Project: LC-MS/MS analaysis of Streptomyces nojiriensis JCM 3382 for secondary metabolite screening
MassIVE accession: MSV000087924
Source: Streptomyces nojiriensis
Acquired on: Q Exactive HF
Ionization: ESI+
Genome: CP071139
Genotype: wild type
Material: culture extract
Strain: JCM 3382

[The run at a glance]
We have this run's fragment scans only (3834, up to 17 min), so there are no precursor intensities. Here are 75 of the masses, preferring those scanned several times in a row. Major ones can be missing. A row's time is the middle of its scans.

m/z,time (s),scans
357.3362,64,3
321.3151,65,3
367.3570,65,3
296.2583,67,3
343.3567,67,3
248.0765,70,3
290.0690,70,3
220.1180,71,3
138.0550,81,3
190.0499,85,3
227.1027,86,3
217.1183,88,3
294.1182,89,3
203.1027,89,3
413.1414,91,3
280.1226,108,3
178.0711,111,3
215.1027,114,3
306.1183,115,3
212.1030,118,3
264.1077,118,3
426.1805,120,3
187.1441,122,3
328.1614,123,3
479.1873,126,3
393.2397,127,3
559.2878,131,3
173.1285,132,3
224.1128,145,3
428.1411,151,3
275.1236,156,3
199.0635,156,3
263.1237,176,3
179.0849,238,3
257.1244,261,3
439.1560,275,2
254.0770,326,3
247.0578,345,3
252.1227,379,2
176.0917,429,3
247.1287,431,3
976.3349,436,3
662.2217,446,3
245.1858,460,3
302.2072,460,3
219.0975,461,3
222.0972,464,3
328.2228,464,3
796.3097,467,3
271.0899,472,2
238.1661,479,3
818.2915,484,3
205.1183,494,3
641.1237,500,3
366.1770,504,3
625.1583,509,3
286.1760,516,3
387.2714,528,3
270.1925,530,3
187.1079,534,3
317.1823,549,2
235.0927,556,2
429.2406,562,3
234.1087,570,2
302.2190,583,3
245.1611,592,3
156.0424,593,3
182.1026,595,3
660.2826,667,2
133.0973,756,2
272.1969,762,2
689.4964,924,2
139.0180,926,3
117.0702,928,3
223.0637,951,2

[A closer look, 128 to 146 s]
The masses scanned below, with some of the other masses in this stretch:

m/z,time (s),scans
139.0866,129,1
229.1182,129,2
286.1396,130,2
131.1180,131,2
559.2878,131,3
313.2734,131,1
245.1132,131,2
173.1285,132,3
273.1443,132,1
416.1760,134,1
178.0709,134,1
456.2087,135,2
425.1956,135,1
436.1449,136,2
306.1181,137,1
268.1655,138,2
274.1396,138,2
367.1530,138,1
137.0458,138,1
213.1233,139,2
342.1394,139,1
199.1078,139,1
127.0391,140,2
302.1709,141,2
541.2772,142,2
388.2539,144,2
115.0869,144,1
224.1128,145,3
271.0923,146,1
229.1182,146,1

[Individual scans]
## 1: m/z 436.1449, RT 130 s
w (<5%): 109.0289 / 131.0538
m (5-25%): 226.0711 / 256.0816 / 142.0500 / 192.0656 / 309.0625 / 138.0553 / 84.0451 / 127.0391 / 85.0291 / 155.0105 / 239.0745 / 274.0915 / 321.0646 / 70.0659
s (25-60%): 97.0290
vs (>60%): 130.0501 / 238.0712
Ion formula C17H26NO12+; adduct and structure open.
Peak formulas, by exact mass:
  256.0816 = C11H14NO6+
  238.0712 = C11H12NO5+
  226.0711 = C10H12NO5+
  192.0656 = C10H10NO3+
  142.0500 = C6H8NO3+
  138.0553 = C7H8NO2+
  130.0501 = C5H8NO3+
  127.0391 = C6H7O3+
  109.0289 = C6H5O2+
  97.0290 = C5H5O2+
  85.0291 = C4H5O2+
  84.0451 = C4H6NO+
  70.0659 = C4H8N+

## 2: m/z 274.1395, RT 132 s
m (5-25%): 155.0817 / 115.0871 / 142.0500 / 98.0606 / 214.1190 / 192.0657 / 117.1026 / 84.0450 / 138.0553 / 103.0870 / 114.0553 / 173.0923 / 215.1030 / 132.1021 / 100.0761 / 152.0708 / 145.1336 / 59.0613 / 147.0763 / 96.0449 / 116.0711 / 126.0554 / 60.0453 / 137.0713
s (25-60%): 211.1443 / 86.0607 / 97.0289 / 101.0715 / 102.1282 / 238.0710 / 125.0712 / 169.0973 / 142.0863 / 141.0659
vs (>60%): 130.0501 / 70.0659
Likely formula C11H19N3O5 ([M+H]+, ion C11H20N3O5+).
Peak formulas, by exact mass:
  215.1030 = C9H15N2O4+ loss of C2H5NO
  214.1190 = C9H16N3O3+ loss of C2H4O2
  192.0657 = C10H10NO3+
  173.0923 = C7H13N2O3+
  169.0973 = C8H13N2O2+
  155.0817 = C7H11N2O2+
  152.0708 = C8H10NO2+
  147.0763 = C5H11N2O3+
  145.1336 = C7H17N2O+
  142.0863 = C7H12NO2+
  142.0500 = C6H8NO3+
  141.0659 = C6H9N2O2+
  138.0553 = C7H8NO2+
  137.0713 = C7H9N2O+
  132.1021 = C6H14NO2+
  130.0501 = C5H8NO3+
  126.0554 = C6H8NO2+
  125.0712 = C6H9N2O+
  117.1026 = C5H13N2O+
  116.0711 = C5H10NO2+
  115.0871 = C5H11N2O+
  114.0553 = C5H8NO2+
  103.0870 = C4H11N2O+
  102.1282 = C6H16N+
  101.0715 = C4H9N2O+
  100.0761 = C5H10NO+
  98.0606 = C5H8NO+
  97.0289 = C5H5O2+
  96.0449 = C5H6NO+
  86.0607 = C4H8NO+
  84.0450 = C4H6NO+
  70.0659 = C4H8N+
  60.0453 = C2H6NO+
  59.0613 = C2H7N2+

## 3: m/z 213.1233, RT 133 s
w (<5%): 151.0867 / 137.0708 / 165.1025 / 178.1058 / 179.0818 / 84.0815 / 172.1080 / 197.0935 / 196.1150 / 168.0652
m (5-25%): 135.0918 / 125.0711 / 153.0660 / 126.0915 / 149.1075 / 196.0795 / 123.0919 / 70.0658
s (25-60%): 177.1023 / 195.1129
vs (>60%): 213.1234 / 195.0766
Likely formula C10H16N2O3 ([M+H]+, ion C10H17N2O3+).
Peak formulas, by exact mass:
  213.1234 = C10H17N2O3+ precursor
  197.0935 = C9H13N2O3+ loss of CH4
  195.1129 = C10H15N2O2+ loss of H2O
  179.0818 = C9H11N2O2+
  177.1023 = C10H13N2O+ loss of 2 H2O
  168.0652 = C8H10NO3+ loss of C2H7N
  165.1025 = C9H13N2O+ loss of CH4O2
  153.0660 = C7H9N2O2+ loss of C3H8O
  151.0867 = C8H11N2O+ loss of C2H6O2
  149.1075 = C9H13N2+ loss of CH2O2 + H2O
  137.0708 = C7H9N2O+ loss of C3H8O2
  135.0918 = C8H11N2+ loss of C2H6O3
  126.0915 = C7H12NO+ loss of C3H5NO2
  125.0711 = C6H9N2O+ loss of C4H8O2
  123.0919 = C7H11N2+ loss of C3H6O3
  84.0815 = C5H10N+
  70.0658 = C4H8N+

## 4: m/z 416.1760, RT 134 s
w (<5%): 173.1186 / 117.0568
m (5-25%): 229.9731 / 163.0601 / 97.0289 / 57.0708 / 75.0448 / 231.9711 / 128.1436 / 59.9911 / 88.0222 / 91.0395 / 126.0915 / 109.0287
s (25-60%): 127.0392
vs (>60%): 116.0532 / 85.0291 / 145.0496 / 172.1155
By mass alone: 145.0496 C6H9O4+, 128.1436 C8H18N+, 127.0392 C6H7O3+, 126.0915 C7H12NO+, 109.0287 C6H5O2+, 97.0289 C5H5O2+, 91.0395 C3H7O3+, 85.0291 C4H5O2+.

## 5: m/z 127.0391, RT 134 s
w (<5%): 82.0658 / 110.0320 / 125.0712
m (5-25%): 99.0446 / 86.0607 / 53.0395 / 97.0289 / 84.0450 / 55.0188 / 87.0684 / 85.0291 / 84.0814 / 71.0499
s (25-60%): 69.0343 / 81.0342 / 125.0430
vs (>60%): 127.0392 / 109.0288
Ion formula C6H7O3+; adduct and structure open.
Peak formulas, by exact mass:
  127.0392 = C6H7O3+ precursor
  109.0288 = C6H5O2+ loss of H2O
  99.0446 = C5H7O2+ loss of CO
  97.0289 = C5H5O2+ loss of CH2O
  85.0291 = C4H5O2+ loss of C2H2O
  81.0342 = C5H5O+ loss of CH2O2
  71.0499 = C4H7O+ loss of C2O2
  69.0343 = C4H5O+ loss of C2H2O2
  55.0188 = C3H3O+ loss of C3H4O2
  53.0395 = C4H5+ loss of C2H2O3

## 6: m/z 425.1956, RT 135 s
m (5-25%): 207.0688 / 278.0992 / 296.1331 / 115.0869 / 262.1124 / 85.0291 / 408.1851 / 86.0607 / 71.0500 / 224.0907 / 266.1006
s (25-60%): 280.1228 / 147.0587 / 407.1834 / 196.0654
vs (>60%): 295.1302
By mass alone: 115.0869 C5H11N2O+, 86.0607 C4H8NO+.

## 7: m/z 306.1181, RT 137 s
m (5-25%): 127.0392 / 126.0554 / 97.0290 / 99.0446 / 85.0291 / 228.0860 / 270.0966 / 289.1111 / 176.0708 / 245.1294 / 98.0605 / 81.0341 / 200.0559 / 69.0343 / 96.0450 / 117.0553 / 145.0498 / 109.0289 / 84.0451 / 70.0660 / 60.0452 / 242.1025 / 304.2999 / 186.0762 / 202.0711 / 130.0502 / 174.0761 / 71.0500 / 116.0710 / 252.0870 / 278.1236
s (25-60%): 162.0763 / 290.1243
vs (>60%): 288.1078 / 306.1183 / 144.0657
Ion formula C12H20NO8+; adduct and structure open.
Peak formulas, by exact mass:
  306.1183 = C12H20NO8+ precursor
  288.1078 = C12H18NO7+ loss of H2O
  278.1236 = C11H20NO7+ loss of CO
  252.0870 = C12H14NO5+ loss of 3 H2O
  242.1025 = C11H16NO5+ loss of CH2O2 + H2O
  202.0711 = C8H12NO5+
  200.0559 = C8H10NO5+
  186.0762 = C8H12NO4+
  176.0708 = C10H10NO2+
  174.0761 = C7H12NO4+
  162.0763 = C6H12NO4+
  145.0498 = C6H9O4+
  144.0657 = C6H10NO3+
  130.0502 = C5H8NO3+
  127.0392 = C6H7O3+
  126.0554 = C6H8NO2+
  117.0553 = C5H9O3+
  116.0710 = C5H10NO2+
  109.0289 = C6H5O2+
  99.0446 = C5H7O2+
  98.0605 = C5H8NO+
  97.0290 = C5H5O2+
  96.0450 = C5H6NO+
  85.0291 = C4H5O2+
  84.0451 = C4H6NO+
  81.0341 = C5H5O+
  71.0500 = C4H7O+
  70.0660 = C4H8N+
  69.0343 = C4H5O+
  60.0452 = C2H6NO+

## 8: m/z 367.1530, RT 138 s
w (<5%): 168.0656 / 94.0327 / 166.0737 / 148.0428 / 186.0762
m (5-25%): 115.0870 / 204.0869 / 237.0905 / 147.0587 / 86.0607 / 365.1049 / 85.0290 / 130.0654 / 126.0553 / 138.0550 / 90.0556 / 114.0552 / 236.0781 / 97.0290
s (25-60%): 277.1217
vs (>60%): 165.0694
Tentative formulas, best first: C14H27N2O7S+ 0.77. The first would be C14H26N2O7S as [M+H]+. Assuming C14H27N2O7S+: fragments: 277.1217 C11H21N2O4S+, 237.0905 C8H17N2O4S+, 236.0781 C8H14NO7+, 204.0869 C8H14NO5+, 186.0762 C8H12NO4+, 168.0656 C8H10NO3+, 148.0428 C5H10NO2S+, 147.0587 C5H11N2OS+, 138.0550 C7H8NO2+, 130.0654 C9H8N+, 126.0553 C6H8NO2+, 115.0870 C5H11N2O+, 114.0552 C5H8NO2+, 97.0290 C5H5O2+, 94.0327 C2H8NOS+, 90.0556 C3H8NO2+, 86.0607 C4H8NO+, 85.0290 C4H5O2+.

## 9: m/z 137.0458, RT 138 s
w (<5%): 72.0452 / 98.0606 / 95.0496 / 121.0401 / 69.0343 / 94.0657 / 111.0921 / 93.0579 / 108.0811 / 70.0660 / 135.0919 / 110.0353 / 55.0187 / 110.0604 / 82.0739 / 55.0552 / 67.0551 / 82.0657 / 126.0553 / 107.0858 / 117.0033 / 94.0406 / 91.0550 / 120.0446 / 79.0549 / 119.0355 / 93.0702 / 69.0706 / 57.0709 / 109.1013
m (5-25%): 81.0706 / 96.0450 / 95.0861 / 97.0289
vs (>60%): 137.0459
Ion formula probably C5H5N4O+.

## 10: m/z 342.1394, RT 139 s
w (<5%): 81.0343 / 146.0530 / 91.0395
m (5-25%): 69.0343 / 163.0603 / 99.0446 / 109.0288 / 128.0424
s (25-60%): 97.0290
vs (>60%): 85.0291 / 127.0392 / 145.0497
Likely formula C12H20O10 ([M+NH4]+, ion C12H24NO10+).
Peak formulas, by exact mass:
  163.0603 = C6H11O5+
  145.0497 = C6H9O4+
  127.0392 = C6H7O3+
  109.0288 = C6H5O2+
  99.0446 = C5H7O2+
  97.0290 = C5H5O2+
  91.0395 = C3H7O3+
  85.0291 = C4H5O2+
  81.0343 = C5H5O+
  69.0343 = C4H5O+
Structure candidates for C12H20O10 [M+NH4]+, most likely first:
  bis-fructose 2',1:2,1'-dianhydride, OCC1OC2(COC3(CO2)OC(CO)C(O)C3O)C(O)C1O (0.11)
  OCC1OC(O)C(O)C(O)C1OC1OC2COC(C2O)C1O (0.10)
  OCC1OC2OCC3(OCC(O)C(O)C3O)OC2C(O)C1O (0.10)
  OCC1OC2OC3C(OC(CO)C(O)C3O)OC2C(O)C1O (0.10)
  OCC1OC2OCC3(OC(CO)C(O)C3O)OC2C(O)C1O (0.09)
  other (0.50)

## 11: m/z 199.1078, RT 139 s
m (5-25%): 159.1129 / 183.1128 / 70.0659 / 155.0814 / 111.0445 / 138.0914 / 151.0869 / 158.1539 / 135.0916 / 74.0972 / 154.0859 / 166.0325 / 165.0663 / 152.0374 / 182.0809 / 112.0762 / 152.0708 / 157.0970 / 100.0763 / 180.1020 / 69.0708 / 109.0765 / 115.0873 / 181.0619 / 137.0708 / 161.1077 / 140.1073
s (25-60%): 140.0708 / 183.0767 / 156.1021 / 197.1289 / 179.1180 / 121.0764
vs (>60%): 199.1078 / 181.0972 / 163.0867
Likely formula C9H14N2O3 ([M+H]+, ion C9H15N2O3+).
Peak formulas, by exact mass:
  199.1078 = C9H15N2O3+ precursor
  183.0767 = C8H11N2O3+ loss of CH4
  182.0809 = C9H12NO3+ loss of NH3
  181.0972 = C9H13N2O2+ loss of H2O
  165.0663 = C8H9N2O2+
  163.0867 = C9H11N2O+ loss of 2 H2O
  157.0970 = C7H13N2O2+ loss of C2H2O
  156.1021 = C8H14NO2+ loss of HNCO
  155.0814 = C7H11N2O2+ loss of C2H4O
  154.0859 = C8H12NO2+ loss of CH3NO
  152.0708 = C8H10NO2+ loss of CH5NO
  151.0869 = C8H11N2O+ loss of CH4O2
  140.1073 = C8H14NO+ loss of CHNO2
  140.0708 = C7H10NO2+ loss of C2H5NO
  138.0914 = C8H12NO+ loss of CH3NO2
  137.0708 = C7H9N2O+ loss of C2H6O2
  135.0916 = C8H11N2+ loss of CH2O2 + H2O
  121.0764 = C7H9N2+ loss of C2H6O3
  115.0873 = C5H11N2O+ loss of C4H4O2
  112.0762 = C6H10NO+ loss of C3H5NO2
  111.0445 = C6H7O2+ loss of C3H8N2O
  109.0765 = C6H9N2+ loss of C3H6O3
  100.0763 = C5H10NO+ loss of C4H5NO2
  74.0972 = C4H12N+
  70.0659 = C4H8N+
  69.0708 = C5H9+

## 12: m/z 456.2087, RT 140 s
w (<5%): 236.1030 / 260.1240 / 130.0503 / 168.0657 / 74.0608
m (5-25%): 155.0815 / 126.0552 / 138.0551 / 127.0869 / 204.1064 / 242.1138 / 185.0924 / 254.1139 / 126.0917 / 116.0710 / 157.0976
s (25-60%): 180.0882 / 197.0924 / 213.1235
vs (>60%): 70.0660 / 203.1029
Likely formula C19H29N5O8 ([M+H]+, ion C19H30N5O8+). Class: Polypeptides.
Peak formulas, by exact mass:
  260.1240 = C10H18N3O5+
  254.1139 = C11H16N3O4+
  242.1138 = C10H16N3O4+
  236.1030 = C11H14N3O3+
  213.1235 = C10H17N2O3+
  203.1029 = C8H15N2O4+
  197.0924 = C9H13N2O3+
  185.0924 = C8H13N2O3+
  180.0882 = C7H10N5O+
  168.0657 = C8H10NO3+
  157.0976 = C7H13N2O2+
  155.0815 = C7H11N2O2+
  138.0551 = C7H8NO2+
  130.0503 = C5H8NO3+
  127.0869 = C6H11N2O+
  126.0917 = C7H12NO+
  126.0552 = C6H8NO2+
  116.0710 = C5H10NO2+
  74.0608 = C3H8NO+
  70.0660 = C4H8N+
Structure candidates for C19H29N5O8 [M+H]+, most likely first:
  CC(=O)NCC(=O)N1CCCC1C(=O)NCC(=O)N1CCCC1C(=O)NC(CO)C(=O)O (in silico) (0.13)
  other (0.87)

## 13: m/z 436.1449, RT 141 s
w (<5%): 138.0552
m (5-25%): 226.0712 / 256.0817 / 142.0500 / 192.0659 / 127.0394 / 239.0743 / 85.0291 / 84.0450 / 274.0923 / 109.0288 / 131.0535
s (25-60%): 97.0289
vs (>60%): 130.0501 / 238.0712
Ion formula C17H26NO12+; adduct and structure open.
Peak formulas, by exact mass:
  274.0923 = C11H16NO7+
  256.0817 = C11H14NO6+
  238.0712 = C11H12NO5+
  226.0712 = C10H12NO5+
  192.0659 = C10H10NO3+
  142.0500 = C6H8NO3+
  138.0552 = C7H8NO2+
  130.0501 = C5H8NO3+
  127.0394 = C6H7O3+
  109.0288 = C6H5O2+
  97.0289 = C5H5O2+
  85.0291 = C4H5O2+
  84.0450 = C4H6NO+

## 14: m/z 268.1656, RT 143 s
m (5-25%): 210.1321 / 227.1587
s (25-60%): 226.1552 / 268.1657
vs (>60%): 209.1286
Likely formula C13H21N3O3 ([M+H]+, ion C13H22N3O3+).
Peak formulas, by exact mass:
  268.1657 = C13H22N3O3+ precursor
  226.1552 = C11H20N3O2+ loss of C2H2O
  209.1286 = C11H17N2O2+ loss of C2H5NO
Structure candidates for C13H21N3O3 [M+H]+, most likely first:
  CC(=O)NCCCCC1NC(=O)C2CCCN2C1=O (in silico) (0.21)
  other (0.79)

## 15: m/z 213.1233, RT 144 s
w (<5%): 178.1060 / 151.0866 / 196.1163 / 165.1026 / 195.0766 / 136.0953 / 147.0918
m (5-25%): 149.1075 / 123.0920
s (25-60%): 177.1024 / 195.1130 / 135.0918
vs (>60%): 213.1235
Ion formula C10H17N2O3+; adduct and structure open.
Peak formulas, by exact mass:
  213.1235 = C10H17N2O3+ precursor
  195.1130 = C10H15N2O2+ loss of H2O
  177.1024 = C10H13N2O+ loss of 2 H2O
  165.1026 = C9H13N2O+ loss of CH4O2
  151.0866 = C8H11N2O+ loss of C2H6O2
  149.1075 = C9H13N2+ loss of CH2O2 + H2O
  147.0918 = C9H11N2+
  135.0918 = C8H11N2+ loss of C2H6O3
  123.0920 = C7H11N2+ loss of C3H6O3

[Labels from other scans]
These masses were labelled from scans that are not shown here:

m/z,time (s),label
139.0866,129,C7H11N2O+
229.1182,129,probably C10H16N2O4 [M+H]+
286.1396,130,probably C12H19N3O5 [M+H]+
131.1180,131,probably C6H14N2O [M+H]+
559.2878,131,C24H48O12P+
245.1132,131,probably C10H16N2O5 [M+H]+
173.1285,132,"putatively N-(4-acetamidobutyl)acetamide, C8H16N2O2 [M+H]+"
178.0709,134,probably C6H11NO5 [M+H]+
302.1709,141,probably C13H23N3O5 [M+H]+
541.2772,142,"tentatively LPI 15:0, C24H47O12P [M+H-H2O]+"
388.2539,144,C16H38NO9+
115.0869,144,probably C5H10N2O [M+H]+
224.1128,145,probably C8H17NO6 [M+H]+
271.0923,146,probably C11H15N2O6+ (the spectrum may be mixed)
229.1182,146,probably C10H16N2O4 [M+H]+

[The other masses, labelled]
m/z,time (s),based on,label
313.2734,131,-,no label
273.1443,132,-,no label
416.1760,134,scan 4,no label
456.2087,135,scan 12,probably C19H29N5O8 [M+H]+
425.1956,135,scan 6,no label
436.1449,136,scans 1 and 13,C17H26NO12+
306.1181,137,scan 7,C12H20NO8+
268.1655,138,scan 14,probably C13H21N3O3 [M+H]+
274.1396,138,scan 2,probably C11H19N3O5 [M+H]+
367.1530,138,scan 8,no label
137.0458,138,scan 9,tentatively C5H5N4O+
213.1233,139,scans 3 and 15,probably C10H16N2O3 [M+H]+
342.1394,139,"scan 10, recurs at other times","probably C12H20O10 [M+NH4]+ (perhaps background, or a peak's tail)"
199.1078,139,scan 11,probably C9H14N2O3 [M+H]+
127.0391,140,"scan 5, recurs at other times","C6H7O3+ (perhaps background, or a peak's tail)"